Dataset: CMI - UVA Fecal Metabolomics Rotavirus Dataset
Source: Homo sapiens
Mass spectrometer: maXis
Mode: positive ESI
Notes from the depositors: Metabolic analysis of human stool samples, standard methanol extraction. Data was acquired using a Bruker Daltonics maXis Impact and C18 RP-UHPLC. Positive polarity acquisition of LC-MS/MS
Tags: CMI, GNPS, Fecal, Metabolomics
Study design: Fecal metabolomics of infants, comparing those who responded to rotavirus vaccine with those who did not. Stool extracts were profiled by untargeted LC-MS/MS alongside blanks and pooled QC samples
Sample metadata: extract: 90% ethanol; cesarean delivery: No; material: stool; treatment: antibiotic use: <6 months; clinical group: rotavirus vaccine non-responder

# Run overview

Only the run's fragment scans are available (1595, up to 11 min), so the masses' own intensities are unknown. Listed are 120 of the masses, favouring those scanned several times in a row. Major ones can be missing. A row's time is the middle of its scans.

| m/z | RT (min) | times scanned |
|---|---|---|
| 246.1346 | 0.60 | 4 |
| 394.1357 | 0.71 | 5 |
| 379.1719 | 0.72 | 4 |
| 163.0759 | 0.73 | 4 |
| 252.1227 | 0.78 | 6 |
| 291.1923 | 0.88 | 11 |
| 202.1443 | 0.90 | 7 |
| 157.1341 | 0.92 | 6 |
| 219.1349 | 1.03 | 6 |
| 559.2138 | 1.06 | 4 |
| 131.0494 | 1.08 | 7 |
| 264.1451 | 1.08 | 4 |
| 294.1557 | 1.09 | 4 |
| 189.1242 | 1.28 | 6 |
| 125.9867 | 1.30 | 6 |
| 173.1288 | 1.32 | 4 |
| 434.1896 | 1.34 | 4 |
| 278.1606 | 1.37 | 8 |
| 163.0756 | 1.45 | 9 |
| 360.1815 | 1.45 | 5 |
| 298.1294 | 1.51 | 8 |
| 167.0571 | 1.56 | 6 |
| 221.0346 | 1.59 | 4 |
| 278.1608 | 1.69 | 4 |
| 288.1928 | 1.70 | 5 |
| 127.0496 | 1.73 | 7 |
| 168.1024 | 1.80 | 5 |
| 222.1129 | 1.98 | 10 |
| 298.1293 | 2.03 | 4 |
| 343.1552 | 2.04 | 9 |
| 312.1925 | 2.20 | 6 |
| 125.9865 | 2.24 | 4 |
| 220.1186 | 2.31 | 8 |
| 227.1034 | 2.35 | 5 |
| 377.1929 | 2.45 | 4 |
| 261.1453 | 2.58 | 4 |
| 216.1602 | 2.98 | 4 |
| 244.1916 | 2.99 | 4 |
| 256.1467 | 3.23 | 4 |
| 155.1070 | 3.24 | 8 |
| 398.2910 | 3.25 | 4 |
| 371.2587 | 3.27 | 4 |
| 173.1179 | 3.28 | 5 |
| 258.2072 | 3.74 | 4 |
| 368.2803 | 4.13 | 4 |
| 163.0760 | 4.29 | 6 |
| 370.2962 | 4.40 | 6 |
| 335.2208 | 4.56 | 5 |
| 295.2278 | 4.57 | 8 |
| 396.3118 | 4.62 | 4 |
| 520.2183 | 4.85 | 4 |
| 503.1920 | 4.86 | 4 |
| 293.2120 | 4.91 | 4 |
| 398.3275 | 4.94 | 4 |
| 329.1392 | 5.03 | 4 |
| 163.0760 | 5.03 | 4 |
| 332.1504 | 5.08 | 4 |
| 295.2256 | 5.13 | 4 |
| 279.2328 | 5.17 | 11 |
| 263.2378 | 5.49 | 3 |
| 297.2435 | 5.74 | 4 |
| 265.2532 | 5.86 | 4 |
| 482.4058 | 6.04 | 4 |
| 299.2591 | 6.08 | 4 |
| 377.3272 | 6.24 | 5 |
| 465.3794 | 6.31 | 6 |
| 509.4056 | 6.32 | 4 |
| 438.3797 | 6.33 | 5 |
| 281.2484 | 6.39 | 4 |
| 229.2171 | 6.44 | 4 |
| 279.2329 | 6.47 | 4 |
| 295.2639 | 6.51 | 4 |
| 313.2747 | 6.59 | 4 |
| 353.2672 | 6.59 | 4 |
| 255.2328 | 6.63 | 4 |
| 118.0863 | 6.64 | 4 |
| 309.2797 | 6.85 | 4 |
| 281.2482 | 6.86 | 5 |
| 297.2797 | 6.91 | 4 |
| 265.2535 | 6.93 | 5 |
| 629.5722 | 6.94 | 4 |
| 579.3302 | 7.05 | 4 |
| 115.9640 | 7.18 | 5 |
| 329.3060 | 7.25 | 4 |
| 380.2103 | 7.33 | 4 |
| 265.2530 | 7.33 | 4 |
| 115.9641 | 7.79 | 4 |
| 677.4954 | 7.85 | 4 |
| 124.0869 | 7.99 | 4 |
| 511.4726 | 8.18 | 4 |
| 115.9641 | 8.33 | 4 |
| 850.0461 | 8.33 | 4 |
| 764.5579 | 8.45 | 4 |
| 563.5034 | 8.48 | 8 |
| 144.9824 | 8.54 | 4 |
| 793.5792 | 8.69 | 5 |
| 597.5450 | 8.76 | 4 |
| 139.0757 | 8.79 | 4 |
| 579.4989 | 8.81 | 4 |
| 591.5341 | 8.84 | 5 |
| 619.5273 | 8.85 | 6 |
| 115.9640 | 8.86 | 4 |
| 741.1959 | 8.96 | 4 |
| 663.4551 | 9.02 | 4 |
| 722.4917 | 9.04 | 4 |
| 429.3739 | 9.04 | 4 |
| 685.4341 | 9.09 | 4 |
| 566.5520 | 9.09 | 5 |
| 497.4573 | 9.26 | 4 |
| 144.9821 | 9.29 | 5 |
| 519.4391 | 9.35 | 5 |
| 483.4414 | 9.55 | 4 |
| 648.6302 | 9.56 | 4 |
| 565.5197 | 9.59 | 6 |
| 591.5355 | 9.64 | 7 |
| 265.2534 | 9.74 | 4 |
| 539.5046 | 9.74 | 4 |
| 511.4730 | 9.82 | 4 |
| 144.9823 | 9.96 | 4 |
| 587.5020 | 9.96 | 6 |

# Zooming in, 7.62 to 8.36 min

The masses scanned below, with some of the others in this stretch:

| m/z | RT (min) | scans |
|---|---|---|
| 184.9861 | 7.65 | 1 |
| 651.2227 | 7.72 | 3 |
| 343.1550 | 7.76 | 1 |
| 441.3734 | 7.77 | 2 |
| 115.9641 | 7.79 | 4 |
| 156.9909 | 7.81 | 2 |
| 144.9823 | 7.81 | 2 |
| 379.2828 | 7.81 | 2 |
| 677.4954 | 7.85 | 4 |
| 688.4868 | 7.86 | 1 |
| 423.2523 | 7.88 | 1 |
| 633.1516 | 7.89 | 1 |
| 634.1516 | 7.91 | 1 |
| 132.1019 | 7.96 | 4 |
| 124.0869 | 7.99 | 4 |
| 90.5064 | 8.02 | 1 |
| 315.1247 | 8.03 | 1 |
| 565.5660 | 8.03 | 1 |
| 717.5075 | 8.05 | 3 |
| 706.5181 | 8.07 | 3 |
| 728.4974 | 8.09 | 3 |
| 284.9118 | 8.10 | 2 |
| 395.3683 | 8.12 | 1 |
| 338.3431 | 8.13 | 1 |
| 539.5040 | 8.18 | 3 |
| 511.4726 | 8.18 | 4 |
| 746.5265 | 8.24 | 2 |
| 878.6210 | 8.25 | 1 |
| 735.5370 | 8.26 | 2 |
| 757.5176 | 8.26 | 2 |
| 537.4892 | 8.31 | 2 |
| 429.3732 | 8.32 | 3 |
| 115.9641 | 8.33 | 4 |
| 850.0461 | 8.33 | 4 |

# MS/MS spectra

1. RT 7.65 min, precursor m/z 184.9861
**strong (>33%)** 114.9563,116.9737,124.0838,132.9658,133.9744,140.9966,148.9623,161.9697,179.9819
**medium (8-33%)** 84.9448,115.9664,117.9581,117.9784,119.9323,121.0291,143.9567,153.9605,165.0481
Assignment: Reads as inorganic or metal-containing ion. Confidence 0.65.

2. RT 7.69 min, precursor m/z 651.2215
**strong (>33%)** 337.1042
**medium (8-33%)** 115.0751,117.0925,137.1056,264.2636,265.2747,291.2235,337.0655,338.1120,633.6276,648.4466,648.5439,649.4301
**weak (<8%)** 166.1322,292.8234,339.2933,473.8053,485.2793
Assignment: Tentative composition C36H36NaO10+. Confidence 0.79.
Annotated peaks: m/z 115.0751 C6H11O2+; m/z 337.1042 C18H18NaO5+; m/z 338.1120 C18H19NaO5+•

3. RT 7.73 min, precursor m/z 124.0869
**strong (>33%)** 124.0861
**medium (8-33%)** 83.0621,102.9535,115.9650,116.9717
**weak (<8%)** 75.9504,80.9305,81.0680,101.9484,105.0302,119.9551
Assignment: Tentative composition C6H10N3+.

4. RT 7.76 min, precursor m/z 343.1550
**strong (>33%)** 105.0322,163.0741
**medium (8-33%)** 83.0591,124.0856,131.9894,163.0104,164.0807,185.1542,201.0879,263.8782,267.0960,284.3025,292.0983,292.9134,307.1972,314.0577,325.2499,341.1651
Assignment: The ion is C20H23O5+.

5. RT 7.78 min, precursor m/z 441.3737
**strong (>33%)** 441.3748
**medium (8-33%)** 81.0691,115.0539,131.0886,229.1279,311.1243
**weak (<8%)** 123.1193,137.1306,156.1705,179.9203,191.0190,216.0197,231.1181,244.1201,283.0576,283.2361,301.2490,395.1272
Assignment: Tentative composition C30H49O2+.

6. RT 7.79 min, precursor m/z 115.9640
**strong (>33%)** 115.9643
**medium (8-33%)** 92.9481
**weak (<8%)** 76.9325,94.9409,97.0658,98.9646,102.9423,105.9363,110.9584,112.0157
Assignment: Reads as inorganic or metal-containing ion. Confidence 0.80.

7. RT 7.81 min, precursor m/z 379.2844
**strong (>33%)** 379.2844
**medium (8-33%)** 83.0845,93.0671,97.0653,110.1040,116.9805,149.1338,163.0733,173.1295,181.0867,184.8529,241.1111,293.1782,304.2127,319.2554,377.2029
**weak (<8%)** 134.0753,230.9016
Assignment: Tentative composition C21H40NaO4+. This ion alone may not settle the call.

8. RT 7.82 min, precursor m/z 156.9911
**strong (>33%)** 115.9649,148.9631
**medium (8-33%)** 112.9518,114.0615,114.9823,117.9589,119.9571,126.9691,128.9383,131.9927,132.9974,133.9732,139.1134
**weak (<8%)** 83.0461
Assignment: Reads as inorganic or metal-containing ion. Confidence 0.80.

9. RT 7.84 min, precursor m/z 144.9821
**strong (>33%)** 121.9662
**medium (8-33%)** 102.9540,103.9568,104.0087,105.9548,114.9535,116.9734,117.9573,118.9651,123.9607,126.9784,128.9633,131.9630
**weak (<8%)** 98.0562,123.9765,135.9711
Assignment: Reads as inorganic or metal-containing ion. Confidence 0.65.

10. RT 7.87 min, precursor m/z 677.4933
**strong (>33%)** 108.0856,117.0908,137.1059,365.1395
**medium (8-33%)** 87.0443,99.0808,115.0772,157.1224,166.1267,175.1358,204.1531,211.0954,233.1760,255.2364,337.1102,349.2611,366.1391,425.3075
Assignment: Small ions: 157.1224 C9H17O2+, 99.0808 C6H11O+, 87.0443 C4H7O2+.

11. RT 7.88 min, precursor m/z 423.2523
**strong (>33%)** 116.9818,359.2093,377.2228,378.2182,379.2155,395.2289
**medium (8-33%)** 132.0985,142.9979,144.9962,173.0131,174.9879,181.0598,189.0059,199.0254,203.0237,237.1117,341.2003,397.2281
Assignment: Small ions: 142.9979 C5H3O5+.

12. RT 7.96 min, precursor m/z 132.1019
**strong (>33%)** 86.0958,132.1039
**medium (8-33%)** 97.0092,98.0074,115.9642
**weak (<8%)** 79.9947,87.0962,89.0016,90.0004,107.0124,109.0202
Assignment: [M+H]+ of C6H13NO2; a weak lead is Leucine, CC(C)CC(N)C(=O)O or something close to it. Confidence 0.51. Class: Carboxylic acids and derivatives.
Annotated peaks: m/z 86.0958 C5H12N+ loss of CH2O2

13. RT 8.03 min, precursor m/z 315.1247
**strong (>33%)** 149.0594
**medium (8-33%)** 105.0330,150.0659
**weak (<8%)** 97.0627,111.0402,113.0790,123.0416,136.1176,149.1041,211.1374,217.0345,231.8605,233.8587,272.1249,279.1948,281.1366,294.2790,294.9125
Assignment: [M+H]+ of C18H18O5; a weak lead is Diethylene glycol dibenzoate, O=C(OCCOCCOC(=O)c1ccccc1)c1ccccc1 or something close to it. This scan alone may not settle the call. Confidence 0.52.
Annotated peaks: m/z 105.0330 C7H5O+; m/z 149.0594 C9H9O2+ loss of C9H10O3
Chance of each structure for C18H18O5 [M+H]+: Diethylene glycol dibenzoate, O=C(OCCOCCOC(=O)c1ccccc1)c1ccccc1, p=35%; not listed, p=65%

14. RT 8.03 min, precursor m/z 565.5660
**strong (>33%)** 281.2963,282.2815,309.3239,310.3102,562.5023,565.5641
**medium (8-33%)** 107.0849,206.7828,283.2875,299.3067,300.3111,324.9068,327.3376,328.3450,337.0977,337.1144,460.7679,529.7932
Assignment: The ion is C36H73N2O2+. This scan alone may not settle the call.

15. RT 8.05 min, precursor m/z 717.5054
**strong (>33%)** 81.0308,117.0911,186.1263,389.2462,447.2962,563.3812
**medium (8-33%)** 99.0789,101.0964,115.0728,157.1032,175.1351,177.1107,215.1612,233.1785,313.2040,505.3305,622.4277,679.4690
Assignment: Small ions: 117.0911 C6H13O2+, 101.0964 C6H13O+.

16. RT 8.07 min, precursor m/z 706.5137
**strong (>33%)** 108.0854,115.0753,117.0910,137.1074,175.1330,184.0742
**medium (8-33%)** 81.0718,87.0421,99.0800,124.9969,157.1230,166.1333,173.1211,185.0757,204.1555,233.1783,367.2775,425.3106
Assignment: Small ions: 157.1230 C9H17O2+, 137.1074 C8H13N2+, 117.0910 C6H13O2+, 115.0753 C6H11O2+.

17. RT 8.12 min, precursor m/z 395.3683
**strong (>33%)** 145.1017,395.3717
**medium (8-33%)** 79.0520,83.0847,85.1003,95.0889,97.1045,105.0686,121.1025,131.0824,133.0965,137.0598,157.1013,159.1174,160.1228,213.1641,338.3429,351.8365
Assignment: Small ions: 159.1174 C12H15+, 157.1013 C12H13+, 145.1017 C11H13+.

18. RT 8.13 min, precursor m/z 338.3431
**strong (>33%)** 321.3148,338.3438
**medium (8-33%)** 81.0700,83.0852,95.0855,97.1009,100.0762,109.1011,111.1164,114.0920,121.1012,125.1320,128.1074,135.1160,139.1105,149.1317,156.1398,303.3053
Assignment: A weak lead: FA 22:1 amide, C22H43NO, [M+H]+. Confidence 0.50.
Annotated peaks: m/z 81.0700 C6H9+; m/z 83.0852 C6H11+; m/z 95.0855 C7H11+; m/z 97.1009 C7H13+; m/z 100.0762 C5H10NO+; m/z 109.1011 C8H13+; m/z 111.1164 C8H15+; m/z 114.0920 C6H12NO+; m/z 121.1012 C9H13+; m/z 125.1320 C9H17+; m/z 128.1074 C7H14NO+; m/z 135.1160 C10H15+; m/z 149.1317 C11H17+; m/z 303.3053 C22H39+ loss of H2O + NH3; m/z 321.3148 C22H41O+ loss of NH3; m/z 338.3438 C22H44NO+ (precursor)

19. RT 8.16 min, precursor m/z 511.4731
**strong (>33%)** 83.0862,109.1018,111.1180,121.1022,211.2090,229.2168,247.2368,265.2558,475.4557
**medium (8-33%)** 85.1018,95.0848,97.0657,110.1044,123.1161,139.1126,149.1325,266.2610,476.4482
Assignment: Tentative composition C32H63O4+. This scan alone may not settle the call.

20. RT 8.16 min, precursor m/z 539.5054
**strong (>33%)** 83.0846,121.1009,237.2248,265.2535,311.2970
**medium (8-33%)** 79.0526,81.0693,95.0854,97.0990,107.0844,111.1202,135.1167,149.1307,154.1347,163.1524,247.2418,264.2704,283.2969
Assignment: Tentative composition C34H67O4+. Confidence 0.88.
Annotated peaks: m/z 81.0693 C6H9+; m/z 83.0846 C6H11+; m/z 95.0854 C7H11+; m/z 121.1009 C9H13+; m/z 135.1167 C10H15+; m/z 247.2418 C18H31+; m/z 265.2535 C18H33O+

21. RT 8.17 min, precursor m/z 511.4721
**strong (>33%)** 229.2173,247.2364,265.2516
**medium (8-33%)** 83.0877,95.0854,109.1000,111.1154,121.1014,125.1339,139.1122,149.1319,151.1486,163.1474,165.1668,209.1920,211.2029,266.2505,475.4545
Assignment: Tentative composition C32H63O4+. This scan alone may not settle the call.

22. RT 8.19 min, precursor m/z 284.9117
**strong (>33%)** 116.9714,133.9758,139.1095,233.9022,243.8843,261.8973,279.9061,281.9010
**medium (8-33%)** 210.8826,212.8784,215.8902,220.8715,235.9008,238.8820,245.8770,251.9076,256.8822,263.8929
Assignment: Reads as inorganic or metal-containing ion. Confidence 0.65.

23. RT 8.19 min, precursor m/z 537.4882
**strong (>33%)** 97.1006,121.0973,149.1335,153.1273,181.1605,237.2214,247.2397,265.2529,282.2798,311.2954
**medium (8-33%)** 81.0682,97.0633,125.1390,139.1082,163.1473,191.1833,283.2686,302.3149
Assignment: The ion is C34H65O4+.

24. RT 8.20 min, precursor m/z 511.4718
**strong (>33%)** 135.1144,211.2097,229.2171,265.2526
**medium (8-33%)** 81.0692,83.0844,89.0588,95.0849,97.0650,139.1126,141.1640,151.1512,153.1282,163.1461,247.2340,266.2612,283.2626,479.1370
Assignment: Tentative composition C32H63O4+. This scan alone may not settle the call.

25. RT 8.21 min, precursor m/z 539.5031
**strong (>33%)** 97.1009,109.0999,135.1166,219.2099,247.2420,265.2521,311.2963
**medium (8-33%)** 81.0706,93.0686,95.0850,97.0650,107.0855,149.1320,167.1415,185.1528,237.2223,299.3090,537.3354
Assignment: Tentative composition C34H67O4+. This scan alone may not settle the call.

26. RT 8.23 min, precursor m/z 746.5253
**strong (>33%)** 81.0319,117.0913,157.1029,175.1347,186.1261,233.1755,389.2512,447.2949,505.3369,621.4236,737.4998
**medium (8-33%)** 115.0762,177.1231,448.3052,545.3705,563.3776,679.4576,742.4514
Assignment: Small ions: 117.0913 C6H13O2+, 115.0762 C6H11O2+.

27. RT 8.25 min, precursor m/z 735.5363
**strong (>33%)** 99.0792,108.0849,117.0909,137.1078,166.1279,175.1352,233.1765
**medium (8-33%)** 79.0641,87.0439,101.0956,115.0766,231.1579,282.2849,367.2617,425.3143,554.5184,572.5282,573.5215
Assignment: Small ions: 137.1078 C8H13N2+, 87.0439 C4H7O2+.

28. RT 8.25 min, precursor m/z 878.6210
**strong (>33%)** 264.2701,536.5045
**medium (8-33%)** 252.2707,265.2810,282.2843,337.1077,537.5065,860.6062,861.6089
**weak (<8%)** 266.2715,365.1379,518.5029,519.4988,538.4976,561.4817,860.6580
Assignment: The ion is C46H88NO14+. This scan alone may not settle the call.

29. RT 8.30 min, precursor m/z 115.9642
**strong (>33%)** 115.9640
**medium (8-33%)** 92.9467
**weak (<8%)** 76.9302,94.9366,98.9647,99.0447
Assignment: Reads as inorganic or metal-containing ion. Confidence 0.65.

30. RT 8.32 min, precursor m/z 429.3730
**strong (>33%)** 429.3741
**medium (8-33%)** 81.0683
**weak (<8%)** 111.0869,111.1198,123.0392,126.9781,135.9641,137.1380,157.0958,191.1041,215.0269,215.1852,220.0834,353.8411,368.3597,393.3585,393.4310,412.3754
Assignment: Tentative composition C29H49O2+. This scan alone may not settle the call.

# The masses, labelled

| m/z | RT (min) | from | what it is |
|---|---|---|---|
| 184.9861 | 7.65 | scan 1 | probably an inorganic or metal-containing ion |
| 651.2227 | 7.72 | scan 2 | tentatively C36H36NaO10+ |
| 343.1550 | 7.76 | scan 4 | probably C20H23O5+ |
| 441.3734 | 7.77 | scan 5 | tentatively C30H49O2+ |
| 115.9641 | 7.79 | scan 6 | probably an inorganic or metal-containing ion |
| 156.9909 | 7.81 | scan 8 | probably an inorganic or metal-containing ion |
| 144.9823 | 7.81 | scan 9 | probably an inorganic or metal-containing ion |
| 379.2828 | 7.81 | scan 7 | tentatively C21H40NaO4+ |
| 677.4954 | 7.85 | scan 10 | not assigned |
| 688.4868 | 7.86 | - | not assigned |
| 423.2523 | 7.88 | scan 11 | not assigned |
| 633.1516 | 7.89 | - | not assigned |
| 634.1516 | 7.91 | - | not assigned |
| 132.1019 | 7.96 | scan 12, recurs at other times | tentatively Leucine or an isomer, C6H13NO2 [M+H]+ (perhaps background, or a peak's tail) |
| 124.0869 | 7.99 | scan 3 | tentatively C6H10N3+ |
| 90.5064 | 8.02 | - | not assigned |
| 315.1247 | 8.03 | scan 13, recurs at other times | tentatively Diethylene glycol dibenzoate or an isomer, C18H18O5 [M+H]+, usually a lab contaminant (perhaps background, or a peak's tail) |
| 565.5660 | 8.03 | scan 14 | probably C36H73N2O2+ |
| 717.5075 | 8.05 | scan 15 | not assigned |
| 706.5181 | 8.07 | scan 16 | not assigned |
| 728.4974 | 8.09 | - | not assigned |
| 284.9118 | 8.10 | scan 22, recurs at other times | probably an inorganic or metal-containing ion (perhaps background, or a peak's tail) |
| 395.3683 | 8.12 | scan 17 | not assigned |
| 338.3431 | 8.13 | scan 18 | tentatively FA 22:1 amide, C22H43NO [M+H]+, usually a lab contaminant |
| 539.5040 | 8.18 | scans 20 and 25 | tentatively C34H67O4+ |
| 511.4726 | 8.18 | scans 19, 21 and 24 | tentatively C32H63O4+ |
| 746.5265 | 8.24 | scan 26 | not assigned |
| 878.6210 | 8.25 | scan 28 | probably C46H88NO14+ |
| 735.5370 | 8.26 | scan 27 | not assigned |
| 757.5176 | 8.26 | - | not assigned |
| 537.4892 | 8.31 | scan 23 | probably C34H65O4+ |
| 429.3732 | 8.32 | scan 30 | tentatively C29H49O2+ |
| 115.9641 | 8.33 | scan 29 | probably an inorganic or metal-containing ion |
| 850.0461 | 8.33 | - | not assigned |